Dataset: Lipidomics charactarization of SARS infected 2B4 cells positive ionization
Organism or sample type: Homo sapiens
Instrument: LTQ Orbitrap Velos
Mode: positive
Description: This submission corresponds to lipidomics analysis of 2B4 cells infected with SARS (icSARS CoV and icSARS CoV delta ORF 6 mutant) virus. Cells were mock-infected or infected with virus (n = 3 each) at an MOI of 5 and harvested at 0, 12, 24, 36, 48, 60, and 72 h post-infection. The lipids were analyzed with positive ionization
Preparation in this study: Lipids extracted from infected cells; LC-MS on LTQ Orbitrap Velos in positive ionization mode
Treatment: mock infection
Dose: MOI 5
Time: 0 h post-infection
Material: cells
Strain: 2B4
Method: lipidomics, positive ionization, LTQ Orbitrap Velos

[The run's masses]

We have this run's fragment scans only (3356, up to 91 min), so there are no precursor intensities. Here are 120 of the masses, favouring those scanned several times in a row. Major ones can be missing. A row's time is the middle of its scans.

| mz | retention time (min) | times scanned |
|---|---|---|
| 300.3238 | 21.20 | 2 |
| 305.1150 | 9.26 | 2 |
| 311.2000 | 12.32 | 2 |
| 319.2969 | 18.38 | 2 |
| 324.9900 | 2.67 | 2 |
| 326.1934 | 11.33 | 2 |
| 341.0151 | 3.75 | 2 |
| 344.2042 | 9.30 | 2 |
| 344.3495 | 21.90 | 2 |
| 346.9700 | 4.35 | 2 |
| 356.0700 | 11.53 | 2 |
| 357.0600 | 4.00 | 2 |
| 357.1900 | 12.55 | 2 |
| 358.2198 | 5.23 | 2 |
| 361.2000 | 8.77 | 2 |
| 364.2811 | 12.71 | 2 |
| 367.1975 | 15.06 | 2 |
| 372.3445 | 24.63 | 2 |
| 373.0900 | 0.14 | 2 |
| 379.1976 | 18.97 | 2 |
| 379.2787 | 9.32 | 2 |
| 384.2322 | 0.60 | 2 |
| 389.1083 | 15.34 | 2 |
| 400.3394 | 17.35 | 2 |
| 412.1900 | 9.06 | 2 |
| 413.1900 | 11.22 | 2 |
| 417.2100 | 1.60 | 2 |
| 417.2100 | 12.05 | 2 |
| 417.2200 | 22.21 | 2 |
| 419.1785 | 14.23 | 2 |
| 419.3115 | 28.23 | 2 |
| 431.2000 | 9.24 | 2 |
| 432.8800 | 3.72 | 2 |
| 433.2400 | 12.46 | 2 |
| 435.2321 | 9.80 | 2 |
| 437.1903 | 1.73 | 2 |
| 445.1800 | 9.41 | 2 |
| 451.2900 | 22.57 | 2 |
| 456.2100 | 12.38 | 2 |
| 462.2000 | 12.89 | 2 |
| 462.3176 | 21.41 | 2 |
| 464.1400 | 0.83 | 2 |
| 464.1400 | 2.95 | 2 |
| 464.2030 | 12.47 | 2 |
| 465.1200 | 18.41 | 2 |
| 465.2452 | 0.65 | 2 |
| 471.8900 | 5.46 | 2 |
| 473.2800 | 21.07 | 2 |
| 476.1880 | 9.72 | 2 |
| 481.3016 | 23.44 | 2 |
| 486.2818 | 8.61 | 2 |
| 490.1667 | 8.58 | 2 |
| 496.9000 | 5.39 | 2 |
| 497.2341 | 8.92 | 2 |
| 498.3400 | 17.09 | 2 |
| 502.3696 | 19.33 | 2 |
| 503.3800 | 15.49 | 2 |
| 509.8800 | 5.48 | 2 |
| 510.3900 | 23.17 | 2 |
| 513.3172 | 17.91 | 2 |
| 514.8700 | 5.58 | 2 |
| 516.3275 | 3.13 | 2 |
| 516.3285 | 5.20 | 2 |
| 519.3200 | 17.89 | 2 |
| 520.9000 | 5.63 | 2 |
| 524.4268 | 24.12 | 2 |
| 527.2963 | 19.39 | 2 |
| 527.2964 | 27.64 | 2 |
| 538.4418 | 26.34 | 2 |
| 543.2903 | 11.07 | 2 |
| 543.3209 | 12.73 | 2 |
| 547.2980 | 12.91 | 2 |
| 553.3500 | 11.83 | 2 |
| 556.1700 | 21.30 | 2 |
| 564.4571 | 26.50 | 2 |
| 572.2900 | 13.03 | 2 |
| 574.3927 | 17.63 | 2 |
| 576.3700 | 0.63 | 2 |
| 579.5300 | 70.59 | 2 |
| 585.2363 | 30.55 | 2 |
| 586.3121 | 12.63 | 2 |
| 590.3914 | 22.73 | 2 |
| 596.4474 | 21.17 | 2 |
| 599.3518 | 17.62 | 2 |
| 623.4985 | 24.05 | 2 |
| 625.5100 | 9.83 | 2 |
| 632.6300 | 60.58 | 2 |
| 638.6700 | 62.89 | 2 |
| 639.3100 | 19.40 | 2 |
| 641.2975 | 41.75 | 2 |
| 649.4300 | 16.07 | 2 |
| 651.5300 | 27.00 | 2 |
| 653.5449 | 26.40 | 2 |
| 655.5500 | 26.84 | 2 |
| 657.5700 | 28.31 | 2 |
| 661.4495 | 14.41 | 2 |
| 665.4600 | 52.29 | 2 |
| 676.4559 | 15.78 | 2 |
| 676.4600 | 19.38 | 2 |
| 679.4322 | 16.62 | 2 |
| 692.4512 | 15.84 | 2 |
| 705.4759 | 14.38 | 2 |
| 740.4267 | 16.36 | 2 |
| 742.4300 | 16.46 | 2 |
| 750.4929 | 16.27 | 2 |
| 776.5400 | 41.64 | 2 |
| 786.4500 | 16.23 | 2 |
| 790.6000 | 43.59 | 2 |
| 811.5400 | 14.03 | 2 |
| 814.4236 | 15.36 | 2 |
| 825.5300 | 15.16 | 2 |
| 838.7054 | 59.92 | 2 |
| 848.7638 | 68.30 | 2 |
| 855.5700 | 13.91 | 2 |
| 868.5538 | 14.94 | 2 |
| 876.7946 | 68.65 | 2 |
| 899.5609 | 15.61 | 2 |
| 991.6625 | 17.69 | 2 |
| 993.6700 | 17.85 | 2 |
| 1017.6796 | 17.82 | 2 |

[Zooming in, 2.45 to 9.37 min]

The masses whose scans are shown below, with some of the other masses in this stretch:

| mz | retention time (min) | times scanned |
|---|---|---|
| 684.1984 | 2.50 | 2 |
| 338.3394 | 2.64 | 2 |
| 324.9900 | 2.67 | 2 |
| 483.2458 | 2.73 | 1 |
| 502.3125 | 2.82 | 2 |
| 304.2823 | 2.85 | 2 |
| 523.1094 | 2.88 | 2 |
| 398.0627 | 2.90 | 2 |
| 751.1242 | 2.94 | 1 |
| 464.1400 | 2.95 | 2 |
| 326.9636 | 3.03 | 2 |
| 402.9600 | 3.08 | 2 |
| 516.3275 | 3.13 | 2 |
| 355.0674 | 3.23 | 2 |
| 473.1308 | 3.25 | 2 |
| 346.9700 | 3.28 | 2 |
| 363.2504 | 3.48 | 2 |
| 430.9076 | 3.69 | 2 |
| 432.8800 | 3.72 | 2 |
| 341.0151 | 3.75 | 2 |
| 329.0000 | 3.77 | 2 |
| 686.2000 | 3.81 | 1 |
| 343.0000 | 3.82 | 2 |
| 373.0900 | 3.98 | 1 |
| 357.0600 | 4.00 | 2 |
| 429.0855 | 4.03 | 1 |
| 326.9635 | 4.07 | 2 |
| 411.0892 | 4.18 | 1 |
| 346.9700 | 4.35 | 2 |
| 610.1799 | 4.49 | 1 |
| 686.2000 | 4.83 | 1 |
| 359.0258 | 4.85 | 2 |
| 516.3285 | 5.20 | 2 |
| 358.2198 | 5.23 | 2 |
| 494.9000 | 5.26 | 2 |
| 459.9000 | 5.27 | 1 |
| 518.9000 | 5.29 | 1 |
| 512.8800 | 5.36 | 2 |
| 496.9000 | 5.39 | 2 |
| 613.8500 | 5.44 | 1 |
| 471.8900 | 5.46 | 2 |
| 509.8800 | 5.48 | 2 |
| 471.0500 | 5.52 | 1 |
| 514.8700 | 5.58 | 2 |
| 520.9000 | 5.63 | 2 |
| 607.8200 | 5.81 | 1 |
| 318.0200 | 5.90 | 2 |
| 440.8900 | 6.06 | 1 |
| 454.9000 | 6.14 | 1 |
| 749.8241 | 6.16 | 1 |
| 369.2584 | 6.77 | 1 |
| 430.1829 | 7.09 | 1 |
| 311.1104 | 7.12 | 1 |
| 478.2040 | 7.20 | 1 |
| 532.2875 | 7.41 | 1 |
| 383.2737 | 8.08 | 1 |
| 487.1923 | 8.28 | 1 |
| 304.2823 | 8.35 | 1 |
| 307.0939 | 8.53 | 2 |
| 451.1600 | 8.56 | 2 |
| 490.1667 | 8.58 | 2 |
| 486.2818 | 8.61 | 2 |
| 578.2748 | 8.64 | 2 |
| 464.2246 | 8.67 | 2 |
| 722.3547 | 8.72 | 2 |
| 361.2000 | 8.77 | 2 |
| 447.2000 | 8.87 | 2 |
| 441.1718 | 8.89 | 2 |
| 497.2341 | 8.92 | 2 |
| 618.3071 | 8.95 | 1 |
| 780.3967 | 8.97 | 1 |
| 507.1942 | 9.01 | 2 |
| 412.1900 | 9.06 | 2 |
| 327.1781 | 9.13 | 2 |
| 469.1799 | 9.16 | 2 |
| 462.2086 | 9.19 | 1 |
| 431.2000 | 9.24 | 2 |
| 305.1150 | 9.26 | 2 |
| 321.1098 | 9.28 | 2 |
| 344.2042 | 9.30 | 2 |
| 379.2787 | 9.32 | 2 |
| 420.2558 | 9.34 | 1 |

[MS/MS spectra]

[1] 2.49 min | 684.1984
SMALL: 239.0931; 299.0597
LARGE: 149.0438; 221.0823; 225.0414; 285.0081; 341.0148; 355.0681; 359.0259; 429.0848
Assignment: Reads as siloxane background ion.

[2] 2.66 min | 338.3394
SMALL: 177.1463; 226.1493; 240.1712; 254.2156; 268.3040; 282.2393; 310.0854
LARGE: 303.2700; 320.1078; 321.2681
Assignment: Ion formula C22H44NO+; adduct and structure open. A better scan would help confirm this. Some main peaks are unassigned, so the spectrum may be mixed.

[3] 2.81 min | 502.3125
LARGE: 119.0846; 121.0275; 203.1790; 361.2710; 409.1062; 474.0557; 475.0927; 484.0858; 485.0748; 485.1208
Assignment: Best ion formula, uncertain: C29H44NO6+. A better scan would help confirm this.

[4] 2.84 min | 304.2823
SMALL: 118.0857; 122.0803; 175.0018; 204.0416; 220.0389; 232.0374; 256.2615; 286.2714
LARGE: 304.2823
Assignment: Tentatively N,N-bis(2-hydroxyethyl)tridecan-1-amine oxide, CCCCCCCCCCCCC[N+]([O-])(CCO)CCO or a related isomer (C17H37NO3, [M+H]+).
Peak formulas, by exact mass: 118.0857 = C5H12NO2+ (C12H26O lost); 122.0803 = C4H12NO3+ (C13H26 lost); 256.2615 = C16H34NO+ (CH4O2 lost); 286.2714 = C17H36NO2+ (H2O lost); 304.2823 = C17H38NO3+ (precursor)

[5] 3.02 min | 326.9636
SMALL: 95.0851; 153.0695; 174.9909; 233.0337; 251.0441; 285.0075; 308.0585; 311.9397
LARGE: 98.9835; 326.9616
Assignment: Candidate ion formulas, none certain: C8H9O10P2+ 0.08. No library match.

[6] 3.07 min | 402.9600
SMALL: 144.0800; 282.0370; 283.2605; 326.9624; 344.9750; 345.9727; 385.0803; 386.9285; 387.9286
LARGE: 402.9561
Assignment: Reads as inorganic or metal-containing ion. A better scan would help confirm this.

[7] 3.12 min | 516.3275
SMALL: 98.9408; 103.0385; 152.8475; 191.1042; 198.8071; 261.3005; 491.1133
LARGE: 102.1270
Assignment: Best ion formula, uncertain: C30H46NO6+.
Peak formulas, by exact mass: 102.1270 = C6H16N+; 103.0385 = C4H7O3+; 191.1042 = C12H15O2+

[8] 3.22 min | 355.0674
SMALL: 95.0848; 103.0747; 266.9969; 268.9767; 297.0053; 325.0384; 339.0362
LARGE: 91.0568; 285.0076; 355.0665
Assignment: Reads as siloxane background ion.

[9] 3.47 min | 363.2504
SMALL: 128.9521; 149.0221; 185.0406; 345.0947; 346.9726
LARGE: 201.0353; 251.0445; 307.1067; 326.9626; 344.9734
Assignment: Best ion formula, uncertain: C22H35O4+. Some main peaks are unassigned, so the spectrum may be mixed.

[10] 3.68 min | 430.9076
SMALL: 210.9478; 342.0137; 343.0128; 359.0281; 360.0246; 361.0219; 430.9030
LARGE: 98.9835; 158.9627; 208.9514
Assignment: Reads as metal adduct ion.

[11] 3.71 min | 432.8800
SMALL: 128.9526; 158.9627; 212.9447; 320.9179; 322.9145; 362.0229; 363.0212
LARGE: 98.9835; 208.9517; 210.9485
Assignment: Reads as inorganic or metal-containing ion.

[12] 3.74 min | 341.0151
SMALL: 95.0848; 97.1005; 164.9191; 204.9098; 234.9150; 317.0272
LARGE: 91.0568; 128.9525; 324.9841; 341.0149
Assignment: Reads as inorganic or metal-containing ion.

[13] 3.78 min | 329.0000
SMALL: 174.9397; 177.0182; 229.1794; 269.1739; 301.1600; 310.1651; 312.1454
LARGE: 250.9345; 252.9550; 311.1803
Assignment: Ion formula C10H14KN2O4S2+; adduct and structure open. A better scan would help confirm this. Some main peaks are unassigned, so the spectrum may be mixed.

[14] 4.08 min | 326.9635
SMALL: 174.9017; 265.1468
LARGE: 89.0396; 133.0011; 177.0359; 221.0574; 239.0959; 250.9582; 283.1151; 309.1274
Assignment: Candidate ion formulas, none certain: C10H9FKN2O3S2+ 0.56. Top candidate: [M+K]+ of C10H9FN2O3S2. Assuming C10H9FKN2O3S2+: assigned product ions: 177.0359 C10H9OS+, 89.0396 C4H6FO+. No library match.

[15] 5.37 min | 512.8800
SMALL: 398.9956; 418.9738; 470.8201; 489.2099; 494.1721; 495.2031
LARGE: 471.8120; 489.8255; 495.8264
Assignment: Reads as inorganic or metal-containing ion.

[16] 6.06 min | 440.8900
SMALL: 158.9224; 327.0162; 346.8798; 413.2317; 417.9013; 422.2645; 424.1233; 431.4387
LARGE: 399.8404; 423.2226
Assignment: Reads as inorganic or metal-containing ion. A better scan would help confirm this.

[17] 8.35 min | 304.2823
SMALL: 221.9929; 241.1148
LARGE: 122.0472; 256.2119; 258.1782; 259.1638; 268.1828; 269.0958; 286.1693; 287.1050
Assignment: Ion formula C17H38NO3+; adduct and structure open. A better scan would help confirm this. Some main peaks are unassigned, so the spectrum may be mixed.

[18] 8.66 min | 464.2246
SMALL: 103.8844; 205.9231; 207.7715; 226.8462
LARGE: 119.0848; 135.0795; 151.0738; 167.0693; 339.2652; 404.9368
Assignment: Best ion formula, uncertain: C24H34NO8+. A better scan would help confirm this.
Peak formulas, by exact mass: 119.0848 = C9H11+; 135.0795 = C9H11O+; 151.0738 = C9H11O2+; 167.0693 = C9H11O3+

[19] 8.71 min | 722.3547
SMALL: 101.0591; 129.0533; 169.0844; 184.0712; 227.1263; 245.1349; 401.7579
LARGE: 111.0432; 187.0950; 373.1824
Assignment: Likely formula C33H52O16 ([M+NH4]+, ion C33H56NO16+).
Peak formulas, by exact mass: 111.0432 = C6H7O2+; 169.0844 = C9H13O3+; 187.0950 = C9H15O4+; 227.1263 = C12H19O4+; 373.1824 = C18H29O8+

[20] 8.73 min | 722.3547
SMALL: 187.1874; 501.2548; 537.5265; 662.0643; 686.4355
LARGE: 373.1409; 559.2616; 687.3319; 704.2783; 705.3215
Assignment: Best ion formula, uncertain: C33H56NO16+. A better scan would help confirm this.

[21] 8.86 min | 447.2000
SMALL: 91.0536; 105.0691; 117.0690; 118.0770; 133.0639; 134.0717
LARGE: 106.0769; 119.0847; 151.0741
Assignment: Likely formula C24H30O8 ([M+H]+, ion C24H31O8+).
Structure candidates for C24H30O8 [M+H]+, most likely first: COc1ccc(C2OC3COC(c4ccc(C)c(C)c4)OC3C(C(O)CO)O2)cc1OC, p=0.13; COc1ccc(C2OCC3OC(c4ccc(C)c(C)c4)OC(C(O)CO)C3O2)cc1OC, p=0.09; not listed, p=0.78
Peak formulas, by exact mass: 91.0536 = C7H7+; 106.0769 = C8H10+•; 117.0690 = C9H9+; 119.0847 = C9H11+; 133.0639 = C9H9O+; 151.0741 = C9H11O2+

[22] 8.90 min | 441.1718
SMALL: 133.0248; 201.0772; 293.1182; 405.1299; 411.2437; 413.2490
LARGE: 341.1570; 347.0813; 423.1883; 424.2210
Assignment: Best ion formula, uncertain: C21H29O10+. A better scan would help confirm this. Some main peaks are unassigned, so the spectrum may be mixed.

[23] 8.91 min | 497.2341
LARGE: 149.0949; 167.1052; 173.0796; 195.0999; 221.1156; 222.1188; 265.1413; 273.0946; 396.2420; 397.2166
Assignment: Low-mass fragments fit 173.0796 C8H13O4+, 149.0949 C10H13O+. Formula: undetermined. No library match.

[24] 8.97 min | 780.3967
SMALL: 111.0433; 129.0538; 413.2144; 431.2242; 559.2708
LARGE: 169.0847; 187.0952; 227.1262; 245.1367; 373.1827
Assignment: Likely formula C36H58O17 ([M+NH4]+, ion C36H62NO17+).
Peak formulas, by exact mass: 111.0433 = C6H7O2+; 169.0847 = C9H13O3+; 187.0952 = C9H15O4+; 227.1262 = C12H19O4+; 245.1367 = C12H21O5+; 373.1827 = C18H29O8+; 431.2242 = C21H35O9+; 559.2708 = C27H43O12+

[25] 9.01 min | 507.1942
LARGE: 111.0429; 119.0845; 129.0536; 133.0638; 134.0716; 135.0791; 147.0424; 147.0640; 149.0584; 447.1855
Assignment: Low-mass fragments fit 147.0640 C6H11O4+, 129.0536 C6H9O3+, 119.0845 C9H11+, 111.0429 C6H7O2+. Formula: undetermined. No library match.

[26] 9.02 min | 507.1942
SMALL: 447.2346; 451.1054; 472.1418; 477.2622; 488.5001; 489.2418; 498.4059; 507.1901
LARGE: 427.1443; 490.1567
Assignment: Candidate ion formulas, none certain: C25H35N2O5S2+ 0.15. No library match.

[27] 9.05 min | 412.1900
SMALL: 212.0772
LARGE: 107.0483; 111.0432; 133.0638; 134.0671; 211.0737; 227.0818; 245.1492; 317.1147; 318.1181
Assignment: Low-mass fragments fit 111.0432 C6H7O2+, 107.0483 C7H7O+. Formula: undetermined. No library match.

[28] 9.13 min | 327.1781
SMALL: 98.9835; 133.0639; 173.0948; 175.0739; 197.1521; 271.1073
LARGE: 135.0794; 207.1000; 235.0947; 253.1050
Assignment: Best ion formula, uncertain: C17H27O6+. A better scan would help confirm this.
Peak formulas, by exact mass: 133.0639 = C9H9O+ (C8H18O5 lost); 135.0794 = C9H11O+ (C8H16O5 lost); 173.0948 = C12H13O+; 175.0739 = C11H11O2+; 197.1521 = C12H21O2+ (C5H6O4 lost); 207.1000 = C12H15O3+ (C5H12O3 lost); 253.1050 = C13H17O5+ (C4H10O lost)

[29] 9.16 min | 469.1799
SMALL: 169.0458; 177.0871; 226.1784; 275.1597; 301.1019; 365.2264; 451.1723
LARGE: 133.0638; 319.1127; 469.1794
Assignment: Best ion formula, uncertain: C24H30NaO8+. A better scan would help confirm this.
Peak formulas, by exact mass: 133.0638 = C9H9O+; 169.0458 = C6H10NaO4+; 177.0871 = C9H14NaO2+; 275.1597 = C15H24NaO3+ (C9H6O5 lost); 301.1019 = C15H18NaO5+ (C9H12O3 lost); 319.1127 = C15H20NaO6+ (C9H10O2 lost); 469.1794 = C24H30NaO8+ (precursor)

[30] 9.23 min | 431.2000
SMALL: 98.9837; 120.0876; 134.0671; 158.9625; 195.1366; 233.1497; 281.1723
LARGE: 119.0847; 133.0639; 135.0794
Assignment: Low-mass fragments fit 135.0794 C9H11O+, 119.0847 C9H11+. Formula: undetermined. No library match.

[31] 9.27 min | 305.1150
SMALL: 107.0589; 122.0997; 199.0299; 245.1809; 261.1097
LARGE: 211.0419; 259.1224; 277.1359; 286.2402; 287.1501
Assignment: Ion formula C20H17O3+; adduct and structure open. A better scan would help confirm this. Some main peaks are unassigned, so the spectrum may be mixed.

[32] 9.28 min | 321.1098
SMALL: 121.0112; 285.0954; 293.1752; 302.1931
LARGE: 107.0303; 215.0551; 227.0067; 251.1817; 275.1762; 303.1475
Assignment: Ion formula C20H17O4+; adduct and structure open. A better scan would help confirm this. Some main peaks are unassigned, so the spectrum may be mixed.

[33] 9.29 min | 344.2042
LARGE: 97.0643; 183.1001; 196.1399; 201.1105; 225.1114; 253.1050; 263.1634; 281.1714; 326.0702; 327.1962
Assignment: Likely formula C17H26O6 ([M+NH4]+, ion C17H30NO6+).
Peak formulas, by exact mass: 97.0643 = C6H9O+; 183.1001 = C10H15O3+ (C7H15NO3 lost); 201.1105 = C10H17O4+ (C7H13NO2 lost); 225.1114 = C12H17O4+ (C5H13NO2 lost)

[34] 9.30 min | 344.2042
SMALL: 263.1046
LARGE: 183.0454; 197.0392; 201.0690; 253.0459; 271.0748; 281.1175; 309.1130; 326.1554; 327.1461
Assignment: Best ion formula, uncertain: C17H30NO6+. A better scan would help confirm this. Some main peaks are unassigned, so the spectrum may be mixed.

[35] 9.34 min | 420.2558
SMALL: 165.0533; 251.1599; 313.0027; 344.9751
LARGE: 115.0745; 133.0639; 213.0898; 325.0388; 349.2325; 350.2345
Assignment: Low-mass fragments fit 115.0745 C6H11O2+. Formula: undetermined. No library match.

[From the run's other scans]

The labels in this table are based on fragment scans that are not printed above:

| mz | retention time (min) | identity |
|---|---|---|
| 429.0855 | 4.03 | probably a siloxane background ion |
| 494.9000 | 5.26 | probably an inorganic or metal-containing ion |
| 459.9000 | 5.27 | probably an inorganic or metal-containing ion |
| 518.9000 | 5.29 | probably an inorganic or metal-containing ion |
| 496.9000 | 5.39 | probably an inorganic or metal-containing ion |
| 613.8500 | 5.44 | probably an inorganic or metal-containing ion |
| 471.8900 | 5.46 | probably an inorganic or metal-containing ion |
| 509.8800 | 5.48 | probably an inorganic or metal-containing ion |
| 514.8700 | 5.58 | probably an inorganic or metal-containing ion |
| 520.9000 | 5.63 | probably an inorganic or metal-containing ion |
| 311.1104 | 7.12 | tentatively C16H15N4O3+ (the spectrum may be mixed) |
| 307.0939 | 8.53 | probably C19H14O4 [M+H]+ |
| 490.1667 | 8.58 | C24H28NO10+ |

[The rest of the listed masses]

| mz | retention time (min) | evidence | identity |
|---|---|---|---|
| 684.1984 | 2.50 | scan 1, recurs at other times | probably a siloxane background ion (perhaps background, or a peak's tail) |
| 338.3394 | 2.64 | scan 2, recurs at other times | probably C22H44NO+ (the spectrum may be mixed) (perhaps background, or a peak's tail) |
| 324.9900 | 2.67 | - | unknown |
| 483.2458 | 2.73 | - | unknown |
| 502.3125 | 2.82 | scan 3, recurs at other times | tentatively C29H44NO6+ (perhaps background, or a peak's tail) |
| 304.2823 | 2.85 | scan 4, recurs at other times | tentatively N,N-bis(2-hydroxyethyl)tridecan-1-amine oxide or an isomer, C17H37NO3 [M+H]+, usually a lab contaminant (perhaps background, or a peak's tail) |
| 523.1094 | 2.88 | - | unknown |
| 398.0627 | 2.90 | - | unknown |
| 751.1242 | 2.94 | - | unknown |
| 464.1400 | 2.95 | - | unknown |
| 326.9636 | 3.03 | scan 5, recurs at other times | unknown (perhaps background, or a peak's tail) |
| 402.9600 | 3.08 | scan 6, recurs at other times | probably an inorganic or metal-containing ion (perhaps background, or a peak's tail) |
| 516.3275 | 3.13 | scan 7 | tentatively C30H46NO6+ |
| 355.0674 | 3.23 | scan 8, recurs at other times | probably a siloxane background ion (perhaps background, or a peak's tail) |
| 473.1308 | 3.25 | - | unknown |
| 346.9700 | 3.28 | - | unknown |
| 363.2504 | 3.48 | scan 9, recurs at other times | tentatively C22H35O4+ (the spectrum may be mixed) (perhaps background, or a peak's tail) |
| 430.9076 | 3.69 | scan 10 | probably a metal adduct ion |
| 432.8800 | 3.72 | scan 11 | probably an inorganic or metal-containing ion |
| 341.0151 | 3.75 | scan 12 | probably an inorganic or metal-containing ion |
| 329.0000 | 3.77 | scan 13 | probably C10H14KN2O4S2+ (the spectrum may be mixed) |
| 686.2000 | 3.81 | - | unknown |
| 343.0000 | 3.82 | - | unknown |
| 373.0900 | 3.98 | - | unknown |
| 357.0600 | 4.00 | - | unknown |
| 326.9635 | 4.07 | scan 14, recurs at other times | unknown (perhaps background, or a peak's tail) |
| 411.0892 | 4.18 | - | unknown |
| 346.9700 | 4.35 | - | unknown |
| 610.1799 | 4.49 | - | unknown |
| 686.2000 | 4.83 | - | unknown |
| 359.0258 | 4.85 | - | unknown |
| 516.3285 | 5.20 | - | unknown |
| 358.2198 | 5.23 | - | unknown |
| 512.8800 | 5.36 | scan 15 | probably an inorganic or metal-containing ion |
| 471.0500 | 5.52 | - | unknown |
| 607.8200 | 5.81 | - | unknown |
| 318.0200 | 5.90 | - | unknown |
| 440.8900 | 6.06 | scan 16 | probably an inorganic or metal-containing ion |
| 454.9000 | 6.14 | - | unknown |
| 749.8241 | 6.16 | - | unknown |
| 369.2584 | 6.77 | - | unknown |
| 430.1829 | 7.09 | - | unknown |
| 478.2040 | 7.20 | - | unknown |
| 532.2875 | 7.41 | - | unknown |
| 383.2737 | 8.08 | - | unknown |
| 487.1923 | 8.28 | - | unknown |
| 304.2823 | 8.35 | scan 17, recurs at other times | probably C17H38NO3+ (the spectrum may be mixed) (perhaps background, or a peak's tail) |
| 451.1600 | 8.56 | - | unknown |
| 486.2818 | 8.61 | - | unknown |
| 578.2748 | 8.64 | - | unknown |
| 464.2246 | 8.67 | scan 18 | tentatively C24H34NO8+ |
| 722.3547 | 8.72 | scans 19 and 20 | probably C33H52O16 [M+NH4]+ |
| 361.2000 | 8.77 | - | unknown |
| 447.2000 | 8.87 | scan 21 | probably C24H30O8 [M+H]+ |
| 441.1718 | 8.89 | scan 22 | tentatively C21H29O10+ (the spectrum may be mixed) |
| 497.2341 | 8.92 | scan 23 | unknown |
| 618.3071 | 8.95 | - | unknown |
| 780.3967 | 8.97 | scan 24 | probably C36H58O17 [M+NH4]+ |
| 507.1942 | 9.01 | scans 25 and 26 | unknown |
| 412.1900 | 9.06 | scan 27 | unknown |
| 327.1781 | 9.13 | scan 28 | tentatively C17H27O6+ |
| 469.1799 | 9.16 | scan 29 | tentatively C24H30NaO8+ |
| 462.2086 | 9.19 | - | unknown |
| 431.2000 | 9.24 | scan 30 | unknown |
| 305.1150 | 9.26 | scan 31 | probably C20H17O3+ (the spectrum may be mixed) |
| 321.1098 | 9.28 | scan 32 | probably C20H17O4+ (the spectrum may be mixed) |
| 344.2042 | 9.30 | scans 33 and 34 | probably C17H26O6 [M+NH4]+ |
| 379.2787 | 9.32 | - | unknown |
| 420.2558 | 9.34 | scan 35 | unknown |